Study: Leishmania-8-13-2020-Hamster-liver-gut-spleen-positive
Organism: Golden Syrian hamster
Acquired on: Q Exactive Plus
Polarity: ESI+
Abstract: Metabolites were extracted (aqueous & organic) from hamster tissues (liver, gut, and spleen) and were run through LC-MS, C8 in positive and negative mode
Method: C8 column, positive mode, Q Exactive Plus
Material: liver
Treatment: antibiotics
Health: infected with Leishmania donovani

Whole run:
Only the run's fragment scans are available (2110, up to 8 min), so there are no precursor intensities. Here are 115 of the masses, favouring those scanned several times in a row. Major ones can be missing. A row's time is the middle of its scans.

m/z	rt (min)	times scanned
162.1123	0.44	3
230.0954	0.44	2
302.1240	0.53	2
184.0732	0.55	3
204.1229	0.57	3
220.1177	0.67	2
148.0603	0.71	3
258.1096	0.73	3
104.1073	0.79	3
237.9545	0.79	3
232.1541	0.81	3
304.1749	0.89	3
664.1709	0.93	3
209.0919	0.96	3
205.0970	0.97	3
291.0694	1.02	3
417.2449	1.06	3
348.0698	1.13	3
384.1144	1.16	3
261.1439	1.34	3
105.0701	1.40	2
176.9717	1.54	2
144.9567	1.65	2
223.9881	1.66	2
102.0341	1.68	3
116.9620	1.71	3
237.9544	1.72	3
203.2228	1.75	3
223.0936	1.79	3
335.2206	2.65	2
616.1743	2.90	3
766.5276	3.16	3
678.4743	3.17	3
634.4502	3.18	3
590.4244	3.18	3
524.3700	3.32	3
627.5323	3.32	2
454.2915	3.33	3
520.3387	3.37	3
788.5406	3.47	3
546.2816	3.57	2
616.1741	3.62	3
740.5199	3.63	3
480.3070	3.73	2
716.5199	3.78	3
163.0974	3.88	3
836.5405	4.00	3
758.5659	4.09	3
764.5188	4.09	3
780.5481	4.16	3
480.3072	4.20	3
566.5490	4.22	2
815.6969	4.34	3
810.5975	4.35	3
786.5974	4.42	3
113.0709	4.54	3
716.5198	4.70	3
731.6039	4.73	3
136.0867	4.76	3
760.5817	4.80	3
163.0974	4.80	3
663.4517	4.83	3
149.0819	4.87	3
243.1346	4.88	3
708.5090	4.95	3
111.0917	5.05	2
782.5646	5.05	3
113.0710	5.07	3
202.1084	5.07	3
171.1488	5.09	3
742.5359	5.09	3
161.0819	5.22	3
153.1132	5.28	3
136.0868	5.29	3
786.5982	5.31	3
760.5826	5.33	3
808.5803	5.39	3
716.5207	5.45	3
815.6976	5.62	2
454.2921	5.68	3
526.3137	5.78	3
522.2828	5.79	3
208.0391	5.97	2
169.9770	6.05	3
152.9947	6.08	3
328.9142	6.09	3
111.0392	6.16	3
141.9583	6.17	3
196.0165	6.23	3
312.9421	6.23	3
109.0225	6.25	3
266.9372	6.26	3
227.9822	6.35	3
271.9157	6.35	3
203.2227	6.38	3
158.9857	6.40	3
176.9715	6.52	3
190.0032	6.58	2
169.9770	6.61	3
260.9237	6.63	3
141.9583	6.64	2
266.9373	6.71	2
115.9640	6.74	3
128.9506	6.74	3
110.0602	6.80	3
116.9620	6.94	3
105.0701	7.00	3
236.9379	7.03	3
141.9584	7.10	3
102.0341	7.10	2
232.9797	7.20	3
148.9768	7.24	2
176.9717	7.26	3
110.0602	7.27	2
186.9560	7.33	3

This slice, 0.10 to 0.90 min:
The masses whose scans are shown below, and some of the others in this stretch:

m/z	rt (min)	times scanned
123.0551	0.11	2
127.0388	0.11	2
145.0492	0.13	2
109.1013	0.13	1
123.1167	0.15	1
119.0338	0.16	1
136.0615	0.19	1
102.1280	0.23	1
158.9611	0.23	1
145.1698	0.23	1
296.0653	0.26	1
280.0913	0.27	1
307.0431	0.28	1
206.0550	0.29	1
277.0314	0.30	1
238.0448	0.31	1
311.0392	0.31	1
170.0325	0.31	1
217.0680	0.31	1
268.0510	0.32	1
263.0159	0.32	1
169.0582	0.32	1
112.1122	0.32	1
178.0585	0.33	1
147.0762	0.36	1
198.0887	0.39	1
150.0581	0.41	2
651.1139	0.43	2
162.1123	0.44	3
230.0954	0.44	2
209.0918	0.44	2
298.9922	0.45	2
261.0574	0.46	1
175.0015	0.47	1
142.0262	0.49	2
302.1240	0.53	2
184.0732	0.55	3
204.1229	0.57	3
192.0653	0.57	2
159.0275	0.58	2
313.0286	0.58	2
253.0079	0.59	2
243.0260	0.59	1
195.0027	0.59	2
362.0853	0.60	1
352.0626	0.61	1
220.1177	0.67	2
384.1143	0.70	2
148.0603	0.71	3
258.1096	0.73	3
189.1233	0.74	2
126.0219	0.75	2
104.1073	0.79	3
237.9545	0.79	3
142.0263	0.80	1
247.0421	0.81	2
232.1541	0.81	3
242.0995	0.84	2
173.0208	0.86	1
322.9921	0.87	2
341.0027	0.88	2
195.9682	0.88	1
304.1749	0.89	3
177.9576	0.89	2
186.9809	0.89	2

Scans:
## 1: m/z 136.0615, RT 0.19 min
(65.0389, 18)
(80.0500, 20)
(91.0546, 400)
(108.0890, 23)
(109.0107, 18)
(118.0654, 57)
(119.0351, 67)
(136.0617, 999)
Composition C5H6N5+; not identified further.

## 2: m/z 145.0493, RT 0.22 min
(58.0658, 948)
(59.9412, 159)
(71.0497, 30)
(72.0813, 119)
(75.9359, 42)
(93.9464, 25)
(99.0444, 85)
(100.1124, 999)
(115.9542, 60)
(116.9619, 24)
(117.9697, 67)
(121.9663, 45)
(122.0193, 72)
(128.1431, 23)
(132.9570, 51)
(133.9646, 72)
Ion formula probably C6H9O4+. Some main peaks are unassigned, so the spectrum may be mixed.

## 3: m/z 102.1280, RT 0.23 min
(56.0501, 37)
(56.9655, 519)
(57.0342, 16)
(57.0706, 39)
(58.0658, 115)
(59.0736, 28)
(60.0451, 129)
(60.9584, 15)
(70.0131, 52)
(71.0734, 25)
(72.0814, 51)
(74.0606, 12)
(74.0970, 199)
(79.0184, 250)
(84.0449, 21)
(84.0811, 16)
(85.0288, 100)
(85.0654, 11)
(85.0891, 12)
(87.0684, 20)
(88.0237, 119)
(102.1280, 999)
Composition C6H16N+; not identified further. This scan alone may not settle the call.

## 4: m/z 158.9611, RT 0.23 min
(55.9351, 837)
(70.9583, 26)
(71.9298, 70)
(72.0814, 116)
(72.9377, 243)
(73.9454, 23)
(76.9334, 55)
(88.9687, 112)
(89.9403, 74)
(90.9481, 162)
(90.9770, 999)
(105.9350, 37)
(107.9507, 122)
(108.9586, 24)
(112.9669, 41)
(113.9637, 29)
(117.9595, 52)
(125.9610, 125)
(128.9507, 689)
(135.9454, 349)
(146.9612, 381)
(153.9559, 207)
Likely inorganic or metal-containing ion.

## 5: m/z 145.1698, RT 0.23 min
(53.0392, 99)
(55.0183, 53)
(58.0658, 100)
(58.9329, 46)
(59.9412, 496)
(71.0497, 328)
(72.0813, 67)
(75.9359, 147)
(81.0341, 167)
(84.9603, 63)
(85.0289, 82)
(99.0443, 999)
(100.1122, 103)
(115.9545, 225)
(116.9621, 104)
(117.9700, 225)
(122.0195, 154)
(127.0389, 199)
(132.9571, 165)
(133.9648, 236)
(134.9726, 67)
Ion formula probably C8H21N2+. This spectrum alone may not be enough to confirm it. Some main peaks are unassigned, so the spectrum may be mixed.

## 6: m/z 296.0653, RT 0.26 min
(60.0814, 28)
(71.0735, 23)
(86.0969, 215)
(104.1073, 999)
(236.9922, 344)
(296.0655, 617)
Likely Glycero-3-phosphocholine, C[N+](C)(C)CCOP(=O)([O-])OCC(O)CO (C8H20NO6P, [M+K]+). Class: Glycerophospholipids.
Structure candidates for C8H20NO6P [M+K]+, most likely first: 0.87 Glycero-3-phosphocholine, C[N+](C)(C)CCOP(=O)([O-])OCC(O)CO | 0.13 something else
Peaks: 296.0655 = C8H20KNO6P+ (precursor) | 236.9922 = C5H11KO6P+ (*CCOP(=O)([O-])OCC(O)CO) | 104.1073 = C5H14NO+ choline | 86.0969 = C5H12N+

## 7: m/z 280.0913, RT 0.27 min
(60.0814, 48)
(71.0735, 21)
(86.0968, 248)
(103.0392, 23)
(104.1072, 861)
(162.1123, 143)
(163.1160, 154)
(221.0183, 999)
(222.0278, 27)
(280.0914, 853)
Comes out with scan 6, and the two masses fit one molecule, C8H20NO6P, as [M+K]+ there and [M+Na]+ here. [M+Na]+, C8H20NO6P, C[N+](C)(C)CCOP(=O)([O-])OCC(O)CO, Glycero-3-phosphocholine [level 2]. Compound class: Glycerophospholipids.
Peaks: 280.0914 = C8H20NNaO6P+ (precursor) | 221.0183 = C5H11NaO6P+ (*CCOP(=O)([O-])OCC(O)CO) | 104.1072 = C5H14NO+ choline | 86.0968 = C5H12N+ | 60.0814 = C3H10N+ protonated trimethylamine

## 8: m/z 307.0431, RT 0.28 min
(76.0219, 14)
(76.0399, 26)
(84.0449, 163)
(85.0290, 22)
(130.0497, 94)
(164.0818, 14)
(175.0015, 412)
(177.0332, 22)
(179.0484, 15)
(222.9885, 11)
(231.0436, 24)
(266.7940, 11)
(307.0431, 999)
Losses from the precursor: C5H8O4 to 175.0015. Formula candidates: C8H12N4O7P+ 0.52. Top candidate: [M+H]+ of C8H11N4O7P. Assuming C8H12N4O7P+: assigned product ions: 130.0497 C5H8NO3+, 85.0290 C4H5O2+, 84.0449 C4H6NO+, 76.0399 C2H6NO2+.

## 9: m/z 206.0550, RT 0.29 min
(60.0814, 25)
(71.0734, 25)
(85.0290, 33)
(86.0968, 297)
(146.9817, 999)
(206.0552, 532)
Likely Phosphocholine, C[N+](C)(C)CCOP(=O)([O-])O (C5H14NO4P, [M+Na]+). Class: Organic phosphoric acids and derivatives.
Structure candidates for C5H14NO4P [M+Na]+, most likely first: 0.90 Phosphocholine, C[N+](C)(C)CCOP(=O)([O-])O | 0.10 something else
Peaks: 206.0552 = C5H14NNaO4P+ (precursor) | 146.9817 = C2H5NaO4P+ (C3H9N lost) | 86.0968 = C5H12N+

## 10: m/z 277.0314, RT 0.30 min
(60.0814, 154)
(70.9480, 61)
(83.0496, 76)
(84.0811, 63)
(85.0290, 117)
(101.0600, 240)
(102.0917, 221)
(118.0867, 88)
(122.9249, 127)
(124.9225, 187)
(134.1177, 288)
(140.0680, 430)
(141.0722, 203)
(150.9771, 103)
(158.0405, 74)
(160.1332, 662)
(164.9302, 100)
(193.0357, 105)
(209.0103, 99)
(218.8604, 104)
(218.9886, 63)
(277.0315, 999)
Likely inorganic or metal-containing ion. This scan alone may not settle the call.

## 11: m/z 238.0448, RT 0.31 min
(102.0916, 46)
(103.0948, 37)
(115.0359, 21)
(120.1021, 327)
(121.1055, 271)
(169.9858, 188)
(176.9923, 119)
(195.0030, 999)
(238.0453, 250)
Tentatively glycerol-3-phosphoethanolamine, NCCOP(=O)(O)OCC(O)CO or a related isomer (C5H14NO6P, [M+Na]+).
Structure candidates for C5H14NO6P [M+Na]+, most likely first: 0.47 glycerol-3-phosphoethanolamine, NCCOP(=O)(O)OCC(O)CO | 0.53 something else
Peaks: 238.0453 = C5H14NNaO6P+ (precursor) | 195.0030 = C3H9NaO6P+ (C2H5N lost) | 176.9923 = C3H7NaO5P+ (C2H7NO lost) | 120.1021 = C5H14NO2+ | 102.0916 = C5H12NO+

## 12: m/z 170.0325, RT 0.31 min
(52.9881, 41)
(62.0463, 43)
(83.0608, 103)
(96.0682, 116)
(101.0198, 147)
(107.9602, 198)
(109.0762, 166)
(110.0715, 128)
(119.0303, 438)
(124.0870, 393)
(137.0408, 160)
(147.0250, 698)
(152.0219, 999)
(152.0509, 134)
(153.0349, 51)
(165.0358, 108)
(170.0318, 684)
Ion formula probably C4H9KN3O2+. This ion alone may not settle the call.

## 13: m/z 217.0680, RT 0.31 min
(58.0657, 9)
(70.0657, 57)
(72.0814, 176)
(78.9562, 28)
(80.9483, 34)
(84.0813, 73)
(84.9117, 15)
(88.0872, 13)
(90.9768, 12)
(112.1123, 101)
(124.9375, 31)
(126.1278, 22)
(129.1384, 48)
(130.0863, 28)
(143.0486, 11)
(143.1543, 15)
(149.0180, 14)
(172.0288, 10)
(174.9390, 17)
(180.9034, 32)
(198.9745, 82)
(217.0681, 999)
No annotation.

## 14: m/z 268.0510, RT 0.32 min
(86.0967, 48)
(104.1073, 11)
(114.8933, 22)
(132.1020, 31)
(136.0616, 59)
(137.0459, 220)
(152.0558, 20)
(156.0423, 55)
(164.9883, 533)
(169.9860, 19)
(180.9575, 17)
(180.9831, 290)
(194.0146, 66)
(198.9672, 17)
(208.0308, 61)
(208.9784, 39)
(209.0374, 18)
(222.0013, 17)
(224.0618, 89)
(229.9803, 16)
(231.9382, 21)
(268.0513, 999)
Likely Ergothioneine, C[N+](C)(C)C(Cc1cnc([S-])[nH]1)C(=O)O (C9H15N3O2S, [M+K]+). Class: Carboxylic acids and derivatives. This ion alone may not settle the call.
Peaks: 268.0513 = C9H15KN3O2S+ (precursor) | 224.0618 = C8H15KN3S+ (CO2 lost) | 208.9784 = C6H6KN2O2S+ (*C(Cc1cnc([S-])[nH]1)C(=O)O) | 208.0308 = C7H11KN3S+ (C2H4O2 lost) | 194.0146 = C6H9KN3S+ (C3H6O2 lost) | 180.9831 = C5H6KN2OS+ (C4H9NO lost) | 164.9883 = C5H6KN2S+ | 156.0423 = C5H11KNO2+ (*C(C(=O)O)[N+](C)(C)C) | 132.1020 = C6H14NO2+ | 86.0967 = C5H12N+

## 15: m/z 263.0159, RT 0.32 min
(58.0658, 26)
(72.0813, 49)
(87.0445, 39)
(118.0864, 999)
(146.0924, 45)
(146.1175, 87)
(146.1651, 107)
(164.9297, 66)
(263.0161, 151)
Likely inorganic or metal-containing ion. This scan alone may not settle the call.

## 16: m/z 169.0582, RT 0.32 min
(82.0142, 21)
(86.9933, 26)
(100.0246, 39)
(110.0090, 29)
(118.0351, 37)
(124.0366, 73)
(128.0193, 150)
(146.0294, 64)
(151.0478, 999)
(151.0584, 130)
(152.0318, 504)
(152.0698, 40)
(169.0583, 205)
Tentatively Glutamine, NC(=O)CCC(N)C(=O)O (C5H10N2O3, [M+Na]+). Class: Carboxylic acids and derivatives.
Structure candidates for C5H10N2O3 [M+Na]+, most likely first: 0.60 Glutamine, NC(=O)CCC(N)C(=O)O | 0.40 something else
Peaks: 169.0583 = C5H10N2NaO3+ (precursor) | 152.0318 = C5H7NNaO3+ (NH3 lost) | 151.0478 = C5H8N2NaO2+ (H2O lost) | 124.0366 = C4H7NNaO2+ (CH3NO lost)

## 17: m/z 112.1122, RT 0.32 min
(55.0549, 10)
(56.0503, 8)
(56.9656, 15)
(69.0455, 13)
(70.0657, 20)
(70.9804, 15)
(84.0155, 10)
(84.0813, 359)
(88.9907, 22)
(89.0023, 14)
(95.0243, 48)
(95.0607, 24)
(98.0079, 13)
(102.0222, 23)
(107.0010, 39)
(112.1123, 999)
Composition C7H14N+; not identified further. Possibly formed in the source.
Peaks: 112.1123 = C7H14N+ (precursor) | 84.0813 = C5H10N+ (C2H4 lost) | 70.0657 = C4H8N+ (C3H6 lost)

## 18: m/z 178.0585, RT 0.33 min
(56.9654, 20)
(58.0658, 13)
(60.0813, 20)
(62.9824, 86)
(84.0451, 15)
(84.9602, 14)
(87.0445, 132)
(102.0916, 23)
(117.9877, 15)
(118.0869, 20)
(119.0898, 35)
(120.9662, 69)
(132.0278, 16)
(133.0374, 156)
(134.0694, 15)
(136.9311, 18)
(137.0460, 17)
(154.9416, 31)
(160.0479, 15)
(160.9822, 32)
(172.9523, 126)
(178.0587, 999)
Tentatively histidine, NC(Cc1c[nH]cn1)C(=O)O (C6H9N3O2, [M+Na]+).

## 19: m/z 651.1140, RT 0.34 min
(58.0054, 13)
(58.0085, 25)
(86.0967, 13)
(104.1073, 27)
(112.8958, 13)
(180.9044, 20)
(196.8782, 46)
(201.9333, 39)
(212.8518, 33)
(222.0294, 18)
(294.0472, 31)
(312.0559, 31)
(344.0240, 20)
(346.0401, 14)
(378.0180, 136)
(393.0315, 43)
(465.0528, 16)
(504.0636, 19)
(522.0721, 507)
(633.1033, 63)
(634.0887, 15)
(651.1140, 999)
Level 4: C24H29FN2O14P2 | [M+H]+.
Peaks: 651.1140 = C24H30FN2O14P2+ (precursor) | 633.1033 = C24H28FN2O13P2+ (H2O lost) | 378.0180 = C16H10FNO7P+ | 104.1073 = C5H14NO+ | 58.0085 = C2HFN+

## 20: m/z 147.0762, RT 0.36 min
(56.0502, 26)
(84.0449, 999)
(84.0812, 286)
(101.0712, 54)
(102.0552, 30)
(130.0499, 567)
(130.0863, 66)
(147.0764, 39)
Comes out with scan 16, and together they fit one molecule, C5H10N2O3, as [M+Na]+ there and [M+H]+ here. C5H10N2O3, seen as [M+H]+. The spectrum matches Glutamine, N=C(O)CCC(N)C(=O)O (MSI level 2). Compound class: Carboxylic acids and derivatives.
Peaks: 147.0764 = C5H11N2O3+ (precursor) | 130.0499 = C5H8NO3+ (NH3 lost) | 102.0552 = C4H8NO2+ (CH3NO lost) | 101.0712 = C4H9N2O+ (CH2O2 lost) | 84.0449 = C4H6NO+ (CH5NO2 lost) | 56.0502 = C3H6N+ (C2H5NO3 lost)

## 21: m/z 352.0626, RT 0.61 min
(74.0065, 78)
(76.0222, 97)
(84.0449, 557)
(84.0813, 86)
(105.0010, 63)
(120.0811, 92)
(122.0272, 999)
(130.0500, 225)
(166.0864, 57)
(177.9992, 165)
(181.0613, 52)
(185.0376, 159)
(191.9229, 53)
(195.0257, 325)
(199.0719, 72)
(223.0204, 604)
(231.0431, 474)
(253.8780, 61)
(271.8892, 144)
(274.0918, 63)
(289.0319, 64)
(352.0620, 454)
Composition C11H18N3O6S2+; not identified further. Class: Carboxylic acids and derivatives.
Structure candidates, most likely first: 0.18 NC(CCC(=O)NC(CSSCC(N)C(=O)O)C(=O)O)C(=O)O as [M+H-H2O]+ | 0.08 NC(CCC(=O)NC1CSSCC(C(=O)O)NC1=O)C(=O)O as [M+H]+ | 0.74 something else
Peaks: 352.0620 = C11H18N3O6S2+ (precursor) | 289.0319 = C10H13N2O4S2+ (CH5NO2 lost) | 231.0431 = C8H11N2O4S+ | 223.0204 = C6H11N2O3S2+ | 199.0719 = C8H11N2O4+ | 195.0257 = C5H11N2O2S2+ | 185.0376 = C7H9N2O2S+ | 181.0613 = C8H9N2O3+ | 177.9992 = C5H8NO2S2+ | 166.0864 = C9H12NO2+ | 130.0500 = C5H8NO3+ | 122.0272 = C3H8NO2S+ | 120.0811 = C8H10N+ | 105.0010 = C3H5O2S+ | 84.0813 = C5H10N+ | 84.0449 = C4H6NO+ | 76.0222 = C2H6NS+ | 74.0065 = C2H4NS+

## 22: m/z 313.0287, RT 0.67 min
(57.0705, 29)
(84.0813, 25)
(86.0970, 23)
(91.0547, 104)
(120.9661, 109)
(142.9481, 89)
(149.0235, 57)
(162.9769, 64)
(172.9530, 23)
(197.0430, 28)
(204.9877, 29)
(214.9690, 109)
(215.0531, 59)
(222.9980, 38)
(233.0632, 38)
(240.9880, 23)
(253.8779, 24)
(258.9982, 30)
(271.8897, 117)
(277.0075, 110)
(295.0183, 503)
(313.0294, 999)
C7H15NaO10P+; most likely C7H15O10P as [M+Na]+. No structure assigned.
Structure candidates for C7H15O10P [M+Na]+, most likely first: 0.36 Sedoheptulose 7-phosphate, O=C(CO)C(O)C(O)C(O)C(O)COP(=O)(O)O | 0.13 O=P(O)(O)OCC1OC(O)(CO)C(O)C(O)C1O | 0.07 glycero-manno-heptose 7-phosphate, O=P(O)(O)OCC(O)C1OC(O)C(O)C(O)C1O | 0.06 O=P(O)(O)OC1C(O)OC(C(O)CO)C(O)C1O | 0.05 O=P(O)(O)OCC(O)C1OC(O)(CO)C(O)C1O | 0.33 something else
Peaks: 313.0294 = C7H15NaO10P+ (precursor) | 295.0183 = C7H13NaO9P+ (H2O lost) | 233.0632 = C7H14NaO7+ (HPO3 lost) | 222.9980 = C4H9NaO7P+ (C3H6O3 lost) | 215.0531 = C7H12NaO6+ (H3PO4 lost) | 204.9877 = C4H7NaO6P+ | 162.9769 = C2H5NaO5P+ | 91.0547 = C7H7+ | 57.0705 = C4H9+

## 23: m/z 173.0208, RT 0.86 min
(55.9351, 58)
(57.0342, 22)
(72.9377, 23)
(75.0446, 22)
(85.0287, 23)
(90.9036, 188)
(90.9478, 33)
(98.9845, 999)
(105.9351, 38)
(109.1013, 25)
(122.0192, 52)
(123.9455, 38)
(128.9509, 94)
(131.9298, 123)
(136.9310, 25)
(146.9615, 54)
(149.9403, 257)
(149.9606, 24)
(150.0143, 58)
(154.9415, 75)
C3H10O6P+; most likely C3H9O6P as [M+H]+. No structure assigned.
Structure candidates for C3H9O6P [M+H]+, most likely first: 0.36 Glycerol 3-phosphate, O=P(O)(O)OCC(O)CO | 0.11 Glycerol 2-phosphate, O=P(O)(O)OC(CO)CO | 0.05 1,2-dihydroxypropyl dihydrogen phosphate, CC(O)C(O)OP(=O)(O)O | 0.04 1,1-dihydroxypropan-2-yl dihydrogen phosphate, CC(OP(=O)(O)O)C(O)O | 0.44 something else
Peaks: 98.9845 = H4O4P+ (C3H6O2 lost)

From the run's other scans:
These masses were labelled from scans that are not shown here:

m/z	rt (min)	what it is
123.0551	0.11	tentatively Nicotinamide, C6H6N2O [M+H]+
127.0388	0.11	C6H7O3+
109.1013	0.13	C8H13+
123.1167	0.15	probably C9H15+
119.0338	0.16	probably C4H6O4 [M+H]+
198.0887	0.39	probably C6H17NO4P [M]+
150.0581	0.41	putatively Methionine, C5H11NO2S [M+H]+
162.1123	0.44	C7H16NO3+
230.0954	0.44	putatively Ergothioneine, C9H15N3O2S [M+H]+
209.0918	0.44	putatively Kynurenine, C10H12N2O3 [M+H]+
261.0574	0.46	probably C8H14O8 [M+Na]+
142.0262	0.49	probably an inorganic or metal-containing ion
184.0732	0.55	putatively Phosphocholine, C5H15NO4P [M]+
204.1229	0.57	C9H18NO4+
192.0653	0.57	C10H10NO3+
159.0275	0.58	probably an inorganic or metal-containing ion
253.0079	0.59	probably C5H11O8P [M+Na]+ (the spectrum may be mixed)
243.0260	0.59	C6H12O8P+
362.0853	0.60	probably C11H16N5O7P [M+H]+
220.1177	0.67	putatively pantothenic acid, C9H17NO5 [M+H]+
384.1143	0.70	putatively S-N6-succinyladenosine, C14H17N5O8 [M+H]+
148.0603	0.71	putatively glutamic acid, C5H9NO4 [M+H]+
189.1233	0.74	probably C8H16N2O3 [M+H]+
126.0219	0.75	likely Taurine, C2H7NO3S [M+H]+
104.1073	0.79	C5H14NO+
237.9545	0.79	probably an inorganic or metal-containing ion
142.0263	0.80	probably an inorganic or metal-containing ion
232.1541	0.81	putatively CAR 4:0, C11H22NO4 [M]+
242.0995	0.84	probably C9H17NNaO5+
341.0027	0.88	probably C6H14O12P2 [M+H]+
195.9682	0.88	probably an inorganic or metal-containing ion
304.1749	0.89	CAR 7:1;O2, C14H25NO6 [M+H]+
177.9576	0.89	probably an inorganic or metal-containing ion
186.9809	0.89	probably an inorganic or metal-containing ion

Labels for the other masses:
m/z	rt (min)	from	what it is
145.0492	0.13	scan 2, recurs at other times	tentatively C6H9O4+ (the spectrum may be mixed) (perhaps background, or a peak's tail)
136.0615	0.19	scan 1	probably C5H6N5+
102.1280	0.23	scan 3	probably C6H16N+
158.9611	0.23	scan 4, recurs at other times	probably an inorganic or metal-containing ion (perhaps background, or a peak's tail)
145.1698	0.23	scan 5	tentatively C8H21N2+ (the spectrum may be mixed)
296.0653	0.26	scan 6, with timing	probably [M+K]+ of the molecule that gives 280.0913 (putatively Glycero-3-phosphocholine)
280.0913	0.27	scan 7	putatively Glycero-3-phosphocholine, C8H20NO6P [M+Na]+
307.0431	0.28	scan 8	unknown
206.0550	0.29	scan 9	likely Phosphocholine, C5H14NO4P [M+Na]+
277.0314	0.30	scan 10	probably an inorganic or metal-containing ion
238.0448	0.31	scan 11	tentatively glycerol-3-phosphoethanolamine or an isomer, C5H14NO6P [M+Na]+
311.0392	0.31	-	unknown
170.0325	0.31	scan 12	tentatively C4H9KN3O2+
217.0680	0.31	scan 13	unknown
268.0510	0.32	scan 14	likely Ergothioneine, C9H15N3O2S [M+K]+
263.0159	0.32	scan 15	probably an inorganic or metal-containing ion
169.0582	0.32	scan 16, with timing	probably [M+Na]+ of the molecule that gives 147.0762 (putatively Glutamine)
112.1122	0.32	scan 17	C7H14N+
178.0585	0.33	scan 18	tentatively histidine, C6H9N3O2 [M+Na]+
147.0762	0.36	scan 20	putatively Glutamine, C5H10N2O3 [M+H]+
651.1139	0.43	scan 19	probably C24H29FN2O14P2 [M+H]+
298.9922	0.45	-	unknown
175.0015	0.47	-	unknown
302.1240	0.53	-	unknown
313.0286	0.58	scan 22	probably C7H15O10P [M+Na]+
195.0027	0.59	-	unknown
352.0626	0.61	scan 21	C11H18N3O6S2+
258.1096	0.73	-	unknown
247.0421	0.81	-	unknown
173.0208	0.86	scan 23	probably C3H9O6P [M+H]+
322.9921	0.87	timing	probably [M+H-H2O]+ of the molecule that gives 341.0027 (C6H14O12P2)

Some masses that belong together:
- At 0.27 min, 2 masses probably come from one molecule, putatively Glycero-3-phosphocholine (C8H20NO6P): 280.0913 [M+Na]+ and 296.0653 [M+K]+.
- At 0.36 min, 2 masses probably come from one molecule, putatively Glutamine (C5H10N2O3): 147.0762 [M+H]+ and 169.0582 [M+Na]+.
- At 0.88 min, 2 masses probably come from one molecule, C6H14O12P2: 341.0027 [M+H]+ and 322.9921 [M+H-H2O]+.